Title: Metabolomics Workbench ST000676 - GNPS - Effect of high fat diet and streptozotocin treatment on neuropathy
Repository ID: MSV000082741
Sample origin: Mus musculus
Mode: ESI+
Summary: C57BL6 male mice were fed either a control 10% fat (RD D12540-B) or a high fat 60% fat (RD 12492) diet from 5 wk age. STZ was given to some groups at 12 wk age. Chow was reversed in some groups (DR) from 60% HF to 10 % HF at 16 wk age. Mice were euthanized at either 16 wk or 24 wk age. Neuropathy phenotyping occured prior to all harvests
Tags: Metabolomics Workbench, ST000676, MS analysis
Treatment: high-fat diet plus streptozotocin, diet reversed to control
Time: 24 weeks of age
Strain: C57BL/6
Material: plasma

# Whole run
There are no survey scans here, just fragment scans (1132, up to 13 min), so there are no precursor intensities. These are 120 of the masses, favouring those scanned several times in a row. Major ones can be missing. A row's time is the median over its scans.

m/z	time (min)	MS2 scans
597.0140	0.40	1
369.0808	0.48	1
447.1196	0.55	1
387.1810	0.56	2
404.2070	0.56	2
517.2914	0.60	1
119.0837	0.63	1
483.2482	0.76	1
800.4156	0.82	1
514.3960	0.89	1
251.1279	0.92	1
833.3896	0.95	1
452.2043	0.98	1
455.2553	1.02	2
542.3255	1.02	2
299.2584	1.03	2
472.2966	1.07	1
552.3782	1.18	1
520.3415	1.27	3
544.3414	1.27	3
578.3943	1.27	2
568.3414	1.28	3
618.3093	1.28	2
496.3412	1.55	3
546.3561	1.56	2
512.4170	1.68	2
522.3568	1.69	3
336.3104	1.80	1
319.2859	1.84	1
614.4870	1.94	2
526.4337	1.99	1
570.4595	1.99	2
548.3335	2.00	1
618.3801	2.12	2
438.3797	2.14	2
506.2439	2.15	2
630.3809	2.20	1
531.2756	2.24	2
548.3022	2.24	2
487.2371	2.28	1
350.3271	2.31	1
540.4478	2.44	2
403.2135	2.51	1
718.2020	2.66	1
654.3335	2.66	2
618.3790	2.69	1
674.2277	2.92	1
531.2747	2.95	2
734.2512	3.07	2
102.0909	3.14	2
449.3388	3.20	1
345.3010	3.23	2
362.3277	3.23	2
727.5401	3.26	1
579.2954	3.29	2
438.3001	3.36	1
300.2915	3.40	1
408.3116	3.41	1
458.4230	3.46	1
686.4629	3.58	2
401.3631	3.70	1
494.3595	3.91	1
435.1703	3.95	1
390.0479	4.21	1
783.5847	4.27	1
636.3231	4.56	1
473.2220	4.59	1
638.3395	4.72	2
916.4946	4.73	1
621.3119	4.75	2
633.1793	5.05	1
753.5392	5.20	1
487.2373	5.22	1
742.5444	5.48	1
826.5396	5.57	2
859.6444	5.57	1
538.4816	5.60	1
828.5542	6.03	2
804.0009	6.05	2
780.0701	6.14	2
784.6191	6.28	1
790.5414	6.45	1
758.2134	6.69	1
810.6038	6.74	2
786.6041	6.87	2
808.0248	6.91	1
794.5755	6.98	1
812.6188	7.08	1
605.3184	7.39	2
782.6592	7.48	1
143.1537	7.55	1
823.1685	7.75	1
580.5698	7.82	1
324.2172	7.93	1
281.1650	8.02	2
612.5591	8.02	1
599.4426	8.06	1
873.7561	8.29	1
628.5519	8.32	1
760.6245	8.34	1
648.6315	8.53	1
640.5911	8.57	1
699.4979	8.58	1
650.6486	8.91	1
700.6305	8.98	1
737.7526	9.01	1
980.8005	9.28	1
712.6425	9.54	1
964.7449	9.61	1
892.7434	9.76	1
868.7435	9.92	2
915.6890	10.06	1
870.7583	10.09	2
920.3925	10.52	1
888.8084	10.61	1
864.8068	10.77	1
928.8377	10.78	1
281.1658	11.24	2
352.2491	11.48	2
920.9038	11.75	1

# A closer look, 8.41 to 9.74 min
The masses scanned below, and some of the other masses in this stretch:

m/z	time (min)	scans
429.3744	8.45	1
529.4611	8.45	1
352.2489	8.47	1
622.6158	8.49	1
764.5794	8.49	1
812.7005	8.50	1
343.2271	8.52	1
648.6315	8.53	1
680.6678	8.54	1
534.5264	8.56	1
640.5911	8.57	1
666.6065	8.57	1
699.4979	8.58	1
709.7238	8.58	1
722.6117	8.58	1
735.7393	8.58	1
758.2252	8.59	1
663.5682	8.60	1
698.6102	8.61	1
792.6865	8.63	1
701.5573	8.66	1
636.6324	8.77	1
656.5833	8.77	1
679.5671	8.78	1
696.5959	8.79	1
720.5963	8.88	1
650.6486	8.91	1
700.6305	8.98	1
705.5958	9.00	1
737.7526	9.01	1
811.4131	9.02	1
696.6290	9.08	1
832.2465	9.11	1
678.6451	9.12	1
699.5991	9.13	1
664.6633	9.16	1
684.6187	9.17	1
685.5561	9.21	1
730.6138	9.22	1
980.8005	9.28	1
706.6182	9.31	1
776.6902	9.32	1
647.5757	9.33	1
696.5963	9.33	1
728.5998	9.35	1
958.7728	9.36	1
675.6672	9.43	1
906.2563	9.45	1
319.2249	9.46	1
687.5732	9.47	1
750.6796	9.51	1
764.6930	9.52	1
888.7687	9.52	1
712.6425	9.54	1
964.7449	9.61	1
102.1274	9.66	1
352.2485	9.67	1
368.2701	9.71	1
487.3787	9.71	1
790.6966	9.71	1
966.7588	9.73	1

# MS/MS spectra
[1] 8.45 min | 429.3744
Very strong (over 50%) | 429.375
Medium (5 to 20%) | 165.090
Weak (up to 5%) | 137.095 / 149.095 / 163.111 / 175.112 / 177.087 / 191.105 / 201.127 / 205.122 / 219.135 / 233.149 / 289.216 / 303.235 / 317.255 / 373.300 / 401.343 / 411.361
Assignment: The ion is C29H49O2+. Confidence 0.99. Likely class: Prenol lipids.
Assigned peaks: 137.095 C9H13O+; 149.095 C10H13O+; 163.111 C11H15O+; 165.090 C10H13O2+; 175.112 C12H15O+; 191.105 C12H15O2+; 201.127 C14H17O+; 205.122 C13H17O2+; 289.216 C19H29O2+ loss of C10H20; 401.343 C27H45O2+ loss of C2H4; 411.361 C29H47O+ loss of H2O; 429.375 precursor

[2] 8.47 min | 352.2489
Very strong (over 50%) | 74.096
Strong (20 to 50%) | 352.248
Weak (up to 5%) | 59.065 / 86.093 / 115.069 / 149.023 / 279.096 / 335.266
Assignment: The ion is C20H34NO4+. Confidence 0.95.
Assigned peaks: 74.096 C4H12N+; 352.248 precursor

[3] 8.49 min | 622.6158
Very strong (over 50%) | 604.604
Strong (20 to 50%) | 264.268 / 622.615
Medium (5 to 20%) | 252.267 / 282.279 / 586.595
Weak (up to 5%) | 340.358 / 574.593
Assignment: ceramide; Cer 18:1;O2/22:0; C40H79NO3; [M+H]+. Double-bond positions are not determined.
Assigned peaks: 252.267 C17H34N+; 264.268 C18H34N+; 282.279 C18H36NO+; 586.595 C40H76NO+ loss of 2 H2O; 604.604 C40H78NO2+ loss of H2O; 622.615 precursor

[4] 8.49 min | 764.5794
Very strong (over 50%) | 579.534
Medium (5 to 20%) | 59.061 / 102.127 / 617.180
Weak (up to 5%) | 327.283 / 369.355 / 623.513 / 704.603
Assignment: Small ions: 102.127 C6H16N+, 59.061 C2H7N2+.

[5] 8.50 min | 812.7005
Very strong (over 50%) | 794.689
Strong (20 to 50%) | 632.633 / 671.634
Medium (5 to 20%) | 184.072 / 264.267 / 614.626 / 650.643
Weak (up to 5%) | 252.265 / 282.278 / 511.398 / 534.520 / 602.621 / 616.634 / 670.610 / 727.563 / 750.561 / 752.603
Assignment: Ion C48H94NO8+, likely [M+H]+ of C48H93NO8; structure open. Confidence 1.00. Likely class: Sphingolipids.
Assigned peaks: 264.267 C18H34N+; 614.626 C42H80NO+ loss of C6H14O7; 632.633 C42H82NO2+ loss of C6H12O6; 650.643 C42H84NO3+ loss of C6H10O5; 671.634 C45H83O3+; 794.689 C48H92NO7+ loss of H2O

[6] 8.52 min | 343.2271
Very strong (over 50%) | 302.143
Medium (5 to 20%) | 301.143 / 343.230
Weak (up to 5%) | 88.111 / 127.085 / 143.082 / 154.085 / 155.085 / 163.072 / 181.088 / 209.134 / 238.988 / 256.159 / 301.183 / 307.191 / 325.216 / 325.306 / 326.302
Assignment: Ion formula probably C22H31O3+. This scan alone may not settle the call. Much of the strong signal is not assigned to this ion.

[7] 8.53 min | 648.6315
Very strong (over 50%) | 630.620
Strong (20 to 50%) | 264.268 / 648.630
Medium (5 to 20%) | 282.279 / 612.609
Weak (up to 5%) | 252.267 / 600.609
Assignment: ceramide; Cer 18:1;O2/24:1; C42H81NO3; [M+H]+. Double-bond positions are not determined.
Assigned peaks: 252.267 C17H34N+; 264.268 C18H34N+; 282.279 C18H36NO+; 600.609 C41H78NO+ loss of CH4O2; 612.609 C42H78NO+ loss of 2 H2O; 630.620 C42H80NO2+ loss of H2O; 648.630 precursor

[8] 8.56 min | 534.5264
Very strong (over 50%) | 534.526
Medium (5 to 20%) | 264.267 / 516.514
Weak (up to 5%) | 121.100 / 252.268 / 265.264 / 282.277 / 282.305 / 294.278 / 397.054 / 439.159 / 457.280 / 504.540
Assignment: The fragments point to ceramide: Cer 18:1;O2/17:0, C35H69NO3, [M+H-H2O]+. Double-bond positions are not determined.
Assigned peaks: 252.268 C17H34N+; 264.267 C18H34N+; 282.277 C18H36NO+; 294.278 C19H36NO+; 516.514 C35H66NO+ loss of H2O; 534.526 precursor

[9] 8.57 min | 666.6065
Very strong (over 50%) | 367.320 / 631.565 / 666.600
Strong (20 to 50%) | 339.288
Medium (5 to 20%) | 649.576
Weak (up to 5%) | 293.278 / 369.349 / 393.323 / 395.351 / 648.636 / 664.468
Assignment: DG 18:1_20:1, C41H76O5, [M+NH4]+; diacylglycerol by its class-specific fragments. Chain lengths come from the fragments; sn-positions and double-bond positions are open.
Assigned peaks: 339.288 C21H39O3+; 367.320 C23H43O3+; 631.565 C41H75O4+ loss of H2O + NH3; 649.576 C41H77O5+ loss of NH3; 666.600 precursor

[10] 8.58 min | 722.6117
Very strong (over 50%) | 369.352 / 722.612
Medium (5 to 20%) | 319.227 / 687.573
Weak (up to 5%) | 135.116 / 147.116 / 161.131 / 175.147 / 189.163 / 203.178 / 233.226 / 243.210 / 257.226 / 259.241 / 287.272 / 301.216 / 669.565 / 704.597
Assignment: [M+NH4]+ of CE 20:4;O2, C47H76O4. Confidence 0.93.
Assigned peaks: 301.216 C20H29O2+; 319.227 C20H31O3+; 369.352 C27H45+; 687.573 C47H75O3+ loss of H2O + NH3; 722.612 precursor

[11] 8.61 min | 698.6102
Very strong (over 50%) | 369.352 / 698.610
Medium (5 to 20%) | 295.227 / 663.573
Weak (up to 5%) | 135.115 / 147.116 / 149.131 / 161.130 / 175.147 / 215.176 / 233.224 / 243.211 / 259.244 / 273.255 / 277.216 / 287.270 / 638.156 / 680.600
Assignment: Ion C45H80NO4+, likely [M+NH4]+ of C45H76O4; structure open. Confidence 0.99.
Assigned peaks: 295.227 C18H31O3+; 369.352 C27H45+; 663.573 C45H75O3+ loss of H2O + NH3; 698.610 precursor

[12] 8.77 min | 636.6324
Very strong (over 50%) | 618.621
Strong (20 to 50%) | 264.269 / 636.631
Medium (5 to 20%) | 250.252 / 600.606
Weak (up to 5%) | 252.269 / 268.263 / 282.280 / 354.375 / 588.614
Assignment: ceramide; Cer 18:1;O2/23:0; C41H81NO3; [M+H]+.
Assigned peaks: 250.252 C17H32N+; 264.269 C18H34N+; 282.280 C18H36NO+; 600.606 C41H78NO+ loss of 2 H2O; 618.621 C41H80NO2+ loss of H2O; 636.631 precursor

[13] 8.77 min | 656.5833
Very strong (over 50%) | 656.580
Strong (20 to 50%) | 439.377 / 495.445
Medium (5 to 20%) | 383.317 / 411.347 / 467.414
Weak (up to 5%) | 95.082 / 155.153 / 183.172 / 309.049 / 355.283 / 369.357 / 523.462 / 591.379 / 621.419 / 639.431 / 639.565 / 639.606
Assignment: Lipid: TG 36:0 (C39H74O6, [M+NH4]+). Only the total of carbons and double bonds is known.
Assigned peaks: 383.317 C23H43O4+; 411.347 C25H47O4+; 439.377 C27H51O4+; 656.580 precursor

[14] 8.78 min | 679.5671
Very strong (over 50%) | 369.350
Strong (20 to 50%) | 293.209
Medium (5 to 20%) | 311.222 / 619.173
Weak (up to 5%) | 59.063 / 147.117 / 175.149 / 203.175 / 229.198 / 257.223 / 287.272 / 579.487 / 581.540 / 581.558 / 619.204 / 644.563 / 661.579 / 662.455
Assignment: The ion is C45H75O4+. Confidence 0.98.
Assigned peaks: 293.209 C18H29O3+; 311.222 C18H31O4+; 369.350 C27H45+

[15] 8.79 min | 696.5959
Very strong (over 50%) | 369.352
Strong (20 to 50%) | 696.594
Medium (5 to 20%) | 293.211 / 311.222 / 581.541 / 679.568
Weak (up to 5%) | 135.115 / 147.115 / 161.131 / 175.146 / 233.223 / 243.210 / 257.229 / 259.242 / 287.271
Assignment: Ion C45H78NO4+, likely [M+NH4]+ of C45H74O4; structure open. Confidence 0.99.
Assigned peaks: 293.211 C18H29O3+; 311.222 C18H31O4+; 369.352 C27H45+; 679.568 C45H75O4+ loss of NH3; 696.594 precursor

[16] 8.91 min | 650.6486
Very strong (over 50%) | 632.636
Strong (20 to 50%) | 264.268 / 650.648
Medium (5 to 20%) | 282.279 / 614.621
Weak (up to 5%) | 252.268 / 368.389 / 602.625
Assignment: Lipid: Cer 18:1;O2/24:0 (C42H83NO3, [M+H]+). Double-bond positions are not determined.
Assigned peaks: 264.268 C18H34N+; 282.279 C18H36NO+; 614.621 C42H80NO+ loss of 2 H2O; 632.636 C42H82NO2+ loss of H2O; 650.648 precursor

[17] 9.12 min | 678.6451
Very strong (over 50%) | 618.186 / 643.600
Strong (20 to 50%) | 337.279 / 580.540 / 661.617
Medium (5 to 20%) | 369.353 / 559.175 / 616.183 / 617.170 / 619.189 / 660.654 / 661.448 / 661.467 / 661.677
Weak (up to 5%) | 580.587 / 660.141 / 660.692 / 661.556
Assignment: Precursor loses NH3 to 661.617, H2O + NH3 to 643.600.

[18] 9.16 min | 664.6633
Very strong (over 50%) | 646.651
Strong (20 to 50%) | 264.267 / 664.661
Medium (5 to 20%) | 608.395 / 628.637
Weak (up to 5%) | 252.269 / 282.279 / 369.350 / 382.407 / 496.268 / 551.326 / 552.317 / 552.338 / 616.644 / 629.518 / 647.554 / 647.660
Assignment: Ion C43H86NO3+, likely [M+H]+ of C43H85NO3; structure open. Confidence 0.94.
Assigned peaks: 264.267 C18H34N+; 628.637 C43H82NO+ loss of 2 H2O; 646.651 C43H84NO2+ loss of H2O; 664.661 precursor

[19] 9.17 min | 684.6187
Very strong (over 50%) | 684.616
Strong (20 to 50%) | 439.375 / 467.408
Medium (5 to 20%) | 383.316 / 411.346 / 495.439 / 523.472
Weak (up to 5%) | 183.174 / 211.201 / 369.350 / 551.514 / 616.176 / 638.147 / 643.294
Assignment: triacylglycerol; TG 38:0; C41H78O6; [M+NH4]+.
Assigned peaks: 383.316 C23H43O4+; 411.346 C25H47O4+; 439.375 C27H51O4+; 467.408 C29H55O4+; 495.439 C31H59O4+ loss of C10H23NO2; 523.472 C33H63O4+ loss of C8H19NO2; 684.616 precursor

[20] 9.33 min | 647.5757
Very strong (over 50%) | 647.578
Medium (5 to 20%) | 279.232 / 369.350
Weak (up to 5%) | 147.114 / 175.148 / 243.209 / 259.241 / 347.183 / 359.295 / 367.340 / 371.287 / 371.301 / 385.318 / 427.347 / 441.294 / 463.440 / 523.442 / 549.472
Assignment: Tentatively the lipid CE 18:3 (C45H74O2, [M+H]+). This scan alone may not settle the call. Confidence 0.51.
Assigned peaks: 175.148 C13H19+; 243.209 C18H27+; 259.241 C19H31+; 279.232 C18H31O2+; 359.295 C24H39O2+; 369.350 C27H45+; 647.578 precursor

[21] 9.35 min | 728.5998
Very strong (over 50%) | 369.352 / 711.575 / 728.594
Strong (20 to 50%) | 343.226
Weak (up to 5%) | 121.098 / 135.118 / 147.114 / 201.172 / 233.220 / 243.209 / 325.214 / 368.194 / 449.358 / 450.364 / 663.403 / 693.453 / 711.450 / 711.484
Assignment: The ion is C47H79NNaO3+. This ion alone may not settle the call. Confidence 0.96.
Assigned peaks: 369.352 C27H45+; 728.594 precursor

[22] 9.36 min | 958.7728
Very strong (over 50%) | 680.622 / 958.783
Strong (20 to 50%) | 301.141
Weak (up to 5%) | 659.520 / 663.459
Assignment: Ion formula probably C56H105NNaO9+. This ion alone may not settle the call. Confidence 0.60.
Assigned peaks: 680.622 C42H82NO5+

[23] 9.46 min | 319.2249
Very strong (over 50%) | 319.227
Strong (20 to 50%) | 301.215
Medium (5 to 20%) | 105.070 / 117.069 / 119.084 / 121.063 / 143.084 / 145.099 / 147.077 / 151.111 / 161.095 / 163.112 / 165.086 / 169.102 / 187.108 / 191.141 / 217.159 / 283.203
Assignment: Tentative formulas, best first: C18H32NaO3+ 0.22. Precursor loses 2 H2O to 283.203. Small ions: 163.112 C11H15O+, 117.069 C9H9+, 105.070 C8H9+.

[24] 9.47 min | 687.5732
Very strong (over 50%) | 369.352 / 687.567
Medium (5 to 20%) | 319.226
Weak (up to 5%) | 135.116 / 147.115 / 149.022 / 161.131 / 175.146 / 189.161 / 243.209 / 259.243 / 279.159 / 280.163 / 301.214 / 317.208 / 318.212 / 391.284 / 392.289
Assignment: Ion formula probably C47H75O3+. This ion alone may not settle the call. Confidence 0.85.
Assigned peaks: 301.214 C20H29O2+; 319.226 C20H31O3+; 369.352 C27H45+; 687.567 precursor

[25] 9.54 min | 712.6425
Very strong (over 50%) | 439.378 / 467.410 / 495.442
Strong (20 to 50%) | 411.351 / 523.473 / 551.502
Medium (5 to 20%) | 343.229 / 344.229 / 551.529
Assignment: Ion formula probably C43H86NO6+.
Assigned peaks: 439.378 C27H51O4+; 467.410 C29H55O4+; 495.442 C31H59O4+; 523.473 C33H63O4+ loss of C10H23NO2; 551.502 C35H67O4+ loss of C8H19NO2

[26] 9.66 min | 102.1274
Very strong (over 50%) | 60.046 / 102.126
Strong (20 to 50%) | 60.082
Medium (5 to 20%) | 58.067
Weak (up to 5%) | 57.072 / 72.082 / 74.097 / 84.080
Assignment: Ion formula probably C6H16N+. Much of the strong signal is not assigned to this ion.

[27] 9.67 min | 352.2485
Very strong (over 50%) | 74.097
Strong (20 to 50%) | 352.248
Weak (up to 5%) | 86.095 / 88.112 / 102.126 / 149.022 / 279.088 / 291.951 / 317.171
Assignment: The ion is C20H34NO4+. This scan alone may not settle the call. Confidence 0.90.
Assigned peaks: 74.097 C4H12N+; 352.248 precursor

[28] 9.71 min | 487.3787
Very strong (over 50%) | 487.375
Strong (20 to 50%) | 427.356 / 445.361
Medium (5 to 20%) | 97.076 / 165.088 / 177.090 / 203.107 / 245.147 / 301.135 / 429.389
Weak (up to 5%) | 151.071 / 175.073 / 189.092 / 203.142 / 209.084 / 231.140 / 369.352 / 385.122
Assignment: Precursor loses C2H4O2 to 427.356. Small ions: 97.076 C5H9N2+.

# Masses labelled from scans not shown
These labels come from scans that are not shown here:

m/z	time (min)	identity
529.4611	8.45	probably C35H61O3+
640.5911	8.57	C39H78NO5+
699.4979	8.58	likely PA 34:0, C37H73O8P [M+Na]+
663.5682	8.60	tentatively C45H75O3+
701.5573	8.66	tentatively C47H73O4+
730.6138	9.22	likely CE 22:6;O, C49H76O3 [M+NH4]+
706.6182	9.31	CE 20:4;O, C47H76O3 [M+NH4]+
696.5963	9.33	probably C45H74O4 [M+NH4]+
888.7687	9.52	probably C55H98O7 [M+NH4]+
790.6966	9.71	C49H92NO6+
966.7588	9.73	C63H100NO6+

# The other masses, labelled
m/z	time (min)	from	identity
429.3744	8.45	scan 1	C29H49O2+
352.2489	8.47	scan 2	C20H34NO4+
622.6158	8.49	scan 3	Cer 18:1;O2/22:0, C40H79NO3 [M+H]+
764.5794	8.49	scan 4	unknown
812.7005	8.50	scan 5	probably C48H93NO8 [M+H]+
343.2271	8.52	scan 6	tentatively C22H31O3+ (the spectrum may be mixed)
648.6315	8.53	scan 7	Cer 18:1;O2/24:1, C42H81NO3 [M+H]+
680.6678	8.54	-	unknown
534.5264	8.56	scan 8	Cer 18:1;O2/17:0, C35H69NO3 [M+H-H2O]+
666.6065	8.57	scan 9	DG 18:1_20:1, C41H76O5 [M+NH4]+
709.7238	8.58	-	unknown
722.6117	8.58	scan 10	CE 20:4;O2, C47H76O4 [M+NH4]+
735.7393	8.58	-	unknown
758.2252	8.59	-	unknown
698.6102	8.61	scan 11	probably C45H76O4 [M+NH4]+
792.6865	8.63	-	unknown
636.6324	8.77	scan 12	Cer 18:1;O2/23:0, C41H81NO3 [M+H]+
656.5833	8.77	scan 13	TG 36:0, C39H74O6 [M+NH4]+
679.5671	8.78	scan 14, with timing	probably [M+H]+ of the molecule that gives 696.5959 (C45H74O4)
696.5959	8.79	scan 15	probably C45H74O4 [M+NH4]+
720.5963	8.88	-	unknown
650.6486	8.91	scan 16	Cer 18:1;O2/24:0, C42H83NO3 [M+H]+
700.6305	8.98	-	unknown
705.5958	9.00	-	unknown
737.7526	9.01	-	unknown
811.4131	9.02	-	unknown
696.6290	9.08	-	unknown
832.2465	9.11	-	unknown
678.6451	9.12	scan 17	unknown
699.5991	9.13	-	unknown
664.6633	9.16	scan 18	probably C43H85NO3 [M+H]+
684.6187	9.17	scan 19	TG 38:0, C41H78O6 [M+NH4]+
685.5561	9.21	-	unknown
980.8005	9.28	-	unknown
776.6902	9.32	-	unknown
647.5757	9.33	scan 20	tentatively CE 18:3, C45H74O2 [M+H]+
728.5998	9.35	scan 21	probably C47H79NNaO3+
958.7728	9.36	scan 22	tentatively C56H105NNaO9+
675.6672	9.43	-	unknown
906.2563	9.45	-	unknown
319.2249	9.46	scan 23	unknown
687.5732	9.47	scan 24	tentatively C47H75O3+
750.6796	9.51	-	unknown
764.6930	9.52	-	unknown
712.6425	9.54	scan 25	tentatively C43H86NO6+
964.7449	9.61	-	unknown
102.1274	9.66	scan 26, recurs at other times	tentatively C6H16N+ (the spectrum may be mixed) (perhaps background, or a peak's tail)
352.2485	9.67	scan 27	probably C20H34NO4+
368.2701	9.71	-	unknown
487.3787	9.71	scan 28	unknown

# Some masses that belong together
- At 8.79 min, 2 masses probably come from one molecule, C45H74O4: 696.5959 [M+NH4]+ and 679.5671 [M+H]+.